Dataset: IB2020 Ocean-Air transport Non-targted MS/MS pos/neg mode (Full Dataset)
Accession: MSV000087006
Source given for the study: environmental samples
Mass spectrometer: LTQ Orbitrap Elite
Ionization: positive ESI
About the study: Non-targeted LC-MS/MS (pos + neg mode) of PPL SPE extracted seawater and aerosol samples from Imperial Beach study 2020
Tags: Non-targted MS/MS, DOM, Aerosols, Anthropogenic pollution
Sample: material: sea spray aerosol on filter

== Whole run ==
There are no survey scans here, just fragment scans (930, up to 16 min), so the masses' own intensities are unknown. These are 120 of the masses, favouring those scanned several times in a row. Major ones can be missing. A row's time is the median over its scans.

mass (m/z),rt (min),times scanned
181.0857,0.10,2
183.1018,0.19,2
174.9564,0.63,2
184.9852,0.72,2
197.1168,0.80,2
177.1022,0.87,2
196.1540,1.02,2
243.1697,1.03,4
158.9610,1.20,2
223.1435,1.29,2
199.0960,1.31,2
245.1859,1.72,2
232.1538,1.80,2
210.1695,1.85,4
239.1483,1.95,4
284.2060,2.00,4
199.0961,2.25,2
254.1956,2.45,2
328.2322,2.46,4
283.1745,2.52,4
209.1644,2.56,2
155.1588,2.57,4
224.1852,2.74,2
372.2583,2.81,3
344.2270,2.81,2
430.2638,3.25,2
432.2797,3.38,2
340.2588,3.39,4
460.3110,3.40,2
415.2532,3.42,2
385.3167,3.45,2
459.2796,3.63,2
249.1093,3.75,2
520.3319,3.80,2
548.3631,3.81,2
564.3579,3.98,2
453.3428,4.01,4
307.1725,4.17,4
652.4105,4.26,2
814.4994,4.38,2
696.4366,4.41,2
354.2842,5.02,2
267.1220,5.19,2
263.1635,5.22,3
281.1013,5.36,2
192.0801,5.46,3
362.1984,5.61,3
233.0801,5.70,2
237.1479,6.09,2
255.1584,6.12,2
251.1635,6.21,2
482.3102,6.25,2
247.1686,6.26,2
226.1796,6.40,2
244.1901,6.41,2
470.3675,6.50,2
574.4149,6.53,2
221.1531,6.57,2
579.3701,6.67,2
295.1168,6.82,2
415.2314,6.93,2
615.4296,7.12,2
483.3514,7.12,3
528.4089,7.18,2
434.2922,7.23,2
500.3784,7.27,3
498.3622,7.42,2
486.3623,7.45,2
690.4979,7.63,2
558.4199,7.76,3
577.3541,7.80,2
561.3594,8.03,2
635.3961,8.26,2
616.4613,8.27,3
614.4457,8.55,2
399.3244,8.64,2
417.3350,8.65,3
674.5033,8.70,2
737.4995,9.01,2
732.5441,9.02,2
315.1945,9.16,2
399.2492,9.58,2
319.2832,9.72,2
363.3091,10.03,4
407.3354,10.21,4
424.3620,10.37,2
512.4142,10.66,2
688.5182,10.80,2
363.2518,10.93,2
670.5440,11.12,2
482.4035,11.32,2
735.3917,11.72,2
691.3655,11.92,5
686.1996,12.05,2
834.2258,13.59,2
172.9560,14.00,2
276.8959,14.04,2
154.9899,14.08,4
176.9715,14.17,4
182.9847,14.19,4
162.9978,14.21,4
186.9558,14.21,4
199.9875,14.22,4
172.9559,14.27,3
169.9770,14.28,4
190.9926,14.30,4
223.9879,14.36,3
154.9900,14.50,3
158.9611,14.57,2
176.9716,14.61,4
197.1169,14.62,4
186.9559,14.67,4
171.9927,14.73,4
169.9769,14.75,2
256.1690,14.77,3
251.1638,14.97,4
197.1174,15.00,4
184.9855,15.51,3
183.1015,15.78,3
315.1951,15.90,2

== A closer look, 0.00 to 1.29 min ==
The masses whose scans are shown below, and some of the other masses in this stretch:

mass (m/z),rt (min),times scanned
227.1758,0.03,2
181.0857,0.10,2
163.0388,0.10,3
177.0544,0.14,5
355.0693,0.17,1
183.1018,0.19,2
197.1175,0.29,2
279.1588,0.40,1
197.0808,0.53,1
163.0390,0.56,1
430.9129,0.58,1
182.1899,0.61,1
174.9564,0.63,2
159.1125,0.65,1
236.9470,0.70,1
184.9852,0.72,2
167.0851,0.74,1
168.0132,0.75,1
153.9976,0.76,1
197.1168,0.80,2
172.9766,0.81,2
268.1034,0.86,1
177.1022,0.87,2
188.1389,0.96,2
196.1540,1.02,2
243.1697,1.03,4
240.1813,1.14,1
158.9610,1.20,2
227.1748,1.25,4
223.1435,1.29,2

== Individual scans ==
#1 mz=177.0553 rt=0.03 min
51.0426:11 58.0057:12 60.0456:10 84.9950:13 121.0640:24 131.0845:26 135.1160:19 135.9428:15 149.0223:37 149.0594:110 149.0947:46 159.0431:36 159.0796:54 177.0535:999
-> Neutral losses: CO to 149.0594. Small ions: 121.0640 C8H9O+.

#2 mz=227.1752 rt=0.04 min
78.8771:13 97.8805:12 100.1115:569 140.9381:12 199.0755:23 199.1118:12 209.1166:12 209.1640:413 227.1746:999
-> Tentatively 1,8-diazacyclotetradecane-2,7-dione, O=C1CCCCC(=O)NCCCCCCN1 (C12H22N2O2, [M+H]+).
Assigned peaks:
227.1746: precursor
209.1640: C12H21N2O+ (loss of H2O)
100.1115: C6H14N+
Possible structures for C12H22N2O2 [M+H]+ (probability):
1,8-diazacyclotetradecane-2,7-dione, O=C1CCCCC(=O)NCCCCCCN1 0.63
not listed 0.37

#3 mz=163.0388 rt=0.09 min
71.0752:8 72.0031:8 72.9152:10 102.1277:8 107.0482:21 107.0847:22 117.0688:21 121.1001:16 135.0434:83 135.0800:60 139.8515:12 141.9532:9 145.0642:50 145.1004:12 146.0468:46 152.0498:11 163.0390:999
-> Ion formula probably C9H7O3+. Possibly formed in the source.

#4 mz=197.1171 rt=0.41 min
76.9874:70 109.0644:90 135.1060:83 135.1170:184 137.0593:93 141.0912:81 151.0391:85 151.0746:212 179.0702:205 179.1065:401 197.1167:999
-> Likely Loliolide, CC1(C)CC(O)CC2(C)OC(=O)C=C12 or a close isomer (C11H16O3, [M+H]+).
Assigned peaks:
197.1167: precursor
179.1065: C11H15O2+ (loss of H2O)
151.0746: C9H11O2+ (loss of C2H6O)
141.0912: C8H13O2+ (loss of C3H4O)
137.0593: C8H9O2+ (loss of C3H8O)
135.1170: C10H15+ (loss of CH2O3)
109.0644: C7H9O+ (loss of C4H8O2)
Possible structures for C11H16O3 [M+H]+ (probability):
Loliolide, CC1(C)CC(O)CC2(C)OC(=O)C=C12 0.42
not listed 0.58

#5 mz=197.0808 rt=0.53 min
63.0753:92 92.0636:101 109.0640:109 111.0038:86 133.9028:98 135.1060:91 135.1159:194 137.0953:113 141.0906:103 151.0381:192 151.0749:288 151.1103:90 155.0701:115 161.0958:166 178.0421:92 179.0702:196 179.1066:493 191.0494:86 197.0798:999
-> Ion formula probably C10H13O4+.

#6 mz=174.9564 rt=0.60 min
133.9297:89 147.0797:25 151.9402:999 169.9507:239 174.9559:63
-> Likely inorganic or metal-containing ion.

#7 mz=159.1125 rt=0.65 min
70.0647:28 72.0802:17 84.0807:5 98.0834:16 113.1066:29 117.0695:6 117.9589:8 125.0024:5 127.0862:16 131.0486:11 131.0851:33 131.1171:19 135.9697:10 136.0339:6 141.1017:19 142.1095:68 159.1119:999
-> C7H15N2O2+; most likely C7H14N2O2 as [M+H]+. No structure assigned.
Assigned peaks:
159.1119: precursor
141.1017: C7H13N2O+ (loss of H2O)
131.1171: C6H15N2O+ (loss of CO)
127.0862: C6H11N2O+ (loss of CH4O)
113.1066: C6H13N2+ (loss of CH2O2)
84.0807: C5H10N+ (loss of C2H5NO2)
72.0802: C4H10N+ (loss of C3H5NO2)
70.0647: C4H8N+ (loss of C3H7NO2)

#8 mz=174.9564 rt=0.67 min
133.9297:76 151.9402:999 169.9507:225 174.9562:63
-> Likely inorganic or metal-containing ion.

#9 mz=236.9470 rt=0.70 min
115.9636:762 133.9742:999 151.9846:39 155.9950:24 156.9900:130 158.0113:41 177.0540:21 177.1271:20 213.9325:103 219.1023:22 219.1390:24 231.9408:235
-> Likely inorganic or metal-containing ion.

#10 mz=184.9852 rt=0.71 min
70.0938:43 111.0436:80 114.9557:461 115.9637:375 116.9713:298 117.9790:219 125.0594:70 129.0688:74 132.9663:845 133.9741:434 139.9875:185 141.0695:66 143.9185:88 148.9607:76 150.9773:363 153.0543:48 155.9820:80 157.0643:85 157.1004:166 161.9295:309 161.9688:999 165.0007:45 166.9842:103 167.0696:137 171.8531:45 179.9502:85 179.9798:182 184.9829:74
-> Likely inorganic or metal-containing ion.

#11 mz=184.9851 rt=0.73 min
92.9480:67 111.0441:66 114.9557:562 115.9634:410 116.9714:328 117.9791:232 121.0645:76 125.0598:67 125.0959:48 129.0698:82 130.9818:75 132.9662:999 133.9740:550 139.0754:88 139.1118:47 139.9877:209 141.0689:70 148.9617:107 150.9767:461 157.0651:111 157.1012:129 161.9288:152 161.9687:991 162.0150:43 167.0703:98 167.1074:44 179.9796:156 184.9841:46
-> Likely inorganic or metal-containing ion.

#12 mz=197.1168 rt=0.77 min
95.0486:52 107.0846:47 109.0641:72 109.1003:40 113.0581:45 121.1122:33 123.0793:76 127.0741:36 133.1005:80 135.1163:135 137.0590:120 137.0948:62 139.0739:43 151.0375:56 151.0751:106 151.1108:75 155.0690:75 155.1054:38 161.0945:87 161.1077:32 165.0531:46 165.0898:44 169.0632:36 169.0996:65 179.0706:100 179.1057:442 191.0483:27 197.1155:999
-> Tentatively Loliolide, CC1(C)CC(O)CC2(C)OC(=O)C=C12 or a related isomer (C11H16O3, [M+H]+).
Assigned peaks:
197.1155: precursor
179.1057: C11H15O2+ (loss of H2O)
165.0898: C10H13O2+ (loss of CH4O)
161.0945: C11H13O+ (loss of 2 H2O)
155.1054: C9H15O2+ (loss of C2H2O)
155.0690: C8H11O3+ (loss of C3H6)
151.1108: C10H15O+ (loss of CH2O2)
151.0751: C9H11O2+ (loss of C2H6O)
139.0739: C8H11O2+ (loss of C3H6O)
137.0948: C9H13O+ (loss of C2H4O2)
137.0590: C8H9O2+ (loss of C3H8O)
135.1163: C10H15+ (loss of CH2O3)
133.1005: C10H13+ (loss of CH2O2 + H2O)
127.0741: C7H11O2+ (loss of C4H6O)
123.0793: C8H11O+ (loss of C3H6O2)
109.1003: C8H13+ (loss of C3H4O3)
109.0641: C7H9O+ (loss of C4H8O2)
107.0846: C8H11+ (loss of C3H6O3)
95.0486: C6H7O+
Possible structures for C11H16O3 [M+H]+ (probability):
Loliolide, CC1(C)CC(O)CC2(C)OC(=O)C=C12 0.24
not listed 0.76

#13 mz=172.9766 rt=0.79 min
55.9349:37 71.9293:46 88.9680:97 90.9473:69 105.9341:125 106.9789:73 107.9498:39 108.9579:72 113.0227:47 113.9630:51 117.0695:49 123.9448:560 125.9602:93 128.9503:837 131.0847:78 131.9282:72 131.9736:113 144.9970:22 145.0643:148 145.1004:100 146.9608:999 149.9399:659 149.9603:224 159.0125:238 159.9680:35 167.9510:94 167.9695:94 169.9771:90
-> Likely inorganic or metal-containing ion.

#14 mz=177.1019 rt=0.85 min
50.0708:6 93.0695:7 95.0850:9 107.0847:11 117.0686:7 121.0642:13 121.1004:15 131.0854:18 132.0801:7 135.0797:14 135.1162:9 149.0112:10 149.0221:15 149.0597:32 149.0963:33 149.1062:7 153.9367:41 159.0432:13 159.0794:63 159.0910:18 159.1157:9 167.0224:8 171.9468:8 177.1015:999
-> Ion formula probably C10H13N2O+.

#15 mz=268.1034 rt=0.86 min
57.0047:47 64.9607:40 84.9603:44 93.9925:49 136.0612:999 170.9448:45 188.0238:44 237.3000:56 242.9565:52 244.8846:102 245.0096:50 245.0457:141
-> Ion formula probably C10H14N5O4+.
Assigned peaks:
136.0612: C5H6N5+
93.9925: C4NO2+
Possible structures for C10H13N5O4 [M+H]+ (probability):
2-(hydroxymethyl)-5-(2-imino-1H-purin-9-yl)oxolane-3,4-diol, N=c1nc2c(c[nH]1)ncn2C1OC(CO)C(O)C1O 0.13
Adenosine, Nc1ncnc2c1ncn2C1OC(CO)C(O)C1O 0.08
2-(6-aminopurin-9-yl)oxane-3,4,5-triol, Nc1ncnc2c1ncn2C1OCC(O)C(O)C1O 0.04
not listed 0.75

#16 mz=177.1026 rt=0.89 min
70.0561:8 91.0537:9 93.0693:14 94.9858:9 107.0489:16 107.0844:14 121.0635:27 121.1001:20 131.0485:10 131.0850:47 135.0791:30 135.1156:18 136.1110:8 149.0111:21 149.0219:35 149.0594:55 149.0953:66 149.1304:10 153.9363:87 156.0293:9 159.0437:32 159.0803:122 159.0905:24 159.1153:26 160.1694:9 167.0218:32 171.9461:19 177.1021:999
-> Ion formula probably C10H13N2O+.

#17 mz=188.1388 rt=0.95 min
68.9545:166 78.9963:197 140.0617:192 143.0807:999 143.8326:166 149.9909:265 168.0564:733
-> Ion formula probably C8H18N3O2+.

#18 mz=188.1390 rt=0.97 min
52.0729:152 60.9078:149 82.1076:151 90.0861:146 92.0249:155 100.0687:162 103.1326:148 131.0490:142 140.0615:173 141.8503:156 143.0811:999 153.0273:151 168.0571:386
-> Neutral losses: C2H7N to 143.0811. Small ions: 143.0811 C6H11N2O2+.

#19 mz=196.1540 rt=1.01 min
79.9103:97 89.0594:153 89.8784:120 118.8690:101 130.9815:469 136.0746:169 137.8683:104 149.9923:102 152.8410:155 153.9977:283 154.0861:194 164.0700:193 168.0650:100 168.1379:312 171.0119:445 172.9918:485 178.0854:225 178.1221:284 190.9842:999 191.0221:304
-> Ion formula probably C8H22NO4+. The call may need more than this one scan.

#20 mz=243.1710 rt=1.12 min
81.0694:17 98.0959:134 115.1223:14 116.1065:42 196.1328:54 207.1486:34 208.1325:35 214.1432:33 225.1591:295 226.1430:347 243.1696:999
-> Small ions: 116.1065 C6H14NO+, 98.0959 C6H12N+, 81.0694 C6H9+.

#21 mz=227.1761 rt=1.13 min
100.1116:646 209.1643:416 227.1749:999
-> Neutral losses: H2O to 209.1643. Small ions: 100.1116 C6H14N+.

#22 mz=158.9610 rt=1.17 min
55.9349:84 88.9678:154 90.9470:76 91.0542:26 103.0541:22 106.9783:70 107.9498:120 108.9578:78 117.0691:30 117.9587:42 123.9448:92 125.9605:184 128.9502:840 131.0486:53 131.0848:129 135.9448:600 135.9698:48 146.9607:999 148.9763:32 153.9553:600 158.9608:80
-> Likely inorganic or metal-containing ion.

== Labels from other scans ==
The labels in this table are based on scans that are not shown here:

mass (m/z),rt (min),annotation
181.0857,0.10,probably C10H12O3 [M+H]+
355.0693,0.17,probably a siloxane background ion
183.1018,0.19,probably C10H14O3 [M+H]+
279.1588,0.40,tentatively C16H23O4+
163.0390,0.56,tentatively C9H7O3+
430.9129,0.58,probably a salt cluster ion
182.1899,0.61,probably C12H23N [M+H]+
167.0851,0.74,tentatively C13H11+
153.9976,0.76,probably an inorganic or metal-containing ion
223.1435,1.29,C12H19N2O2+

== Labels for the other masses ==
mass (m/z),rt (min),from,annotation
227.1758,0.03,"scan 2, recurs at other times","tentatively 1,8-diazacyclotetradecane-2,7-dione, C12H22N2O2 [M+H]+, usually a lab contaminant (perhaps background, or a peak's tail)"
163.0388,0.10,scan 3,tentatively C9H7O3+
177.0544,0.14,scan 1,unlabelled
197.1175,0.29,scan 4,"likely Loliolide or an isomer, C11H16O3 [M+H]+"
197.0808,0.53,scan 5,tentatively C10H13O4+
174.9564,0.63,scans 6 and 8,probably an inorganic or metal-containing ion
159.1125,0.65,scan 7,probably C7H14N2O2 [M+H]+
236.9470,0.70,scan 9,probably an inorganic or metal-containing ion
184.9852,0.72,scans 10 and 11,probably an inorganic or metal-containing ion
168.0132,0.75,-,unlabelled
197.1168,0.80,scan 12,"tentatively Loliolide or an isomer, C11H16O3 [M+H]+"
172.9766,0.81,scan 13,probably an inorganic or metal-containing ion
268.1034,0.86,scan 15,tentatively C10H14N5O4+
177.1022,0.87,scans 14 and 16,tentatively C10H13N2O+
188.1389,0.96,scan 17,tentatively C8H18N3O2+
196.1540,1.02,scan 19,"tentatively C8H22NO4+, in a PEG-type series, so probably a contaminant"
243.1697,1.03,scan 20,unlabelled
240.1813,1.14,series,"probably a PEG-type polymer or detergent, one of a series 44.026 Da apart in neutral mass"
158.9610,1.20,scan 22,probably an inorganic or metal-containing ion
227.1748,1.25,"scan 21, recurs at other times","unlabelled (perhaps background, or a peak's tail)"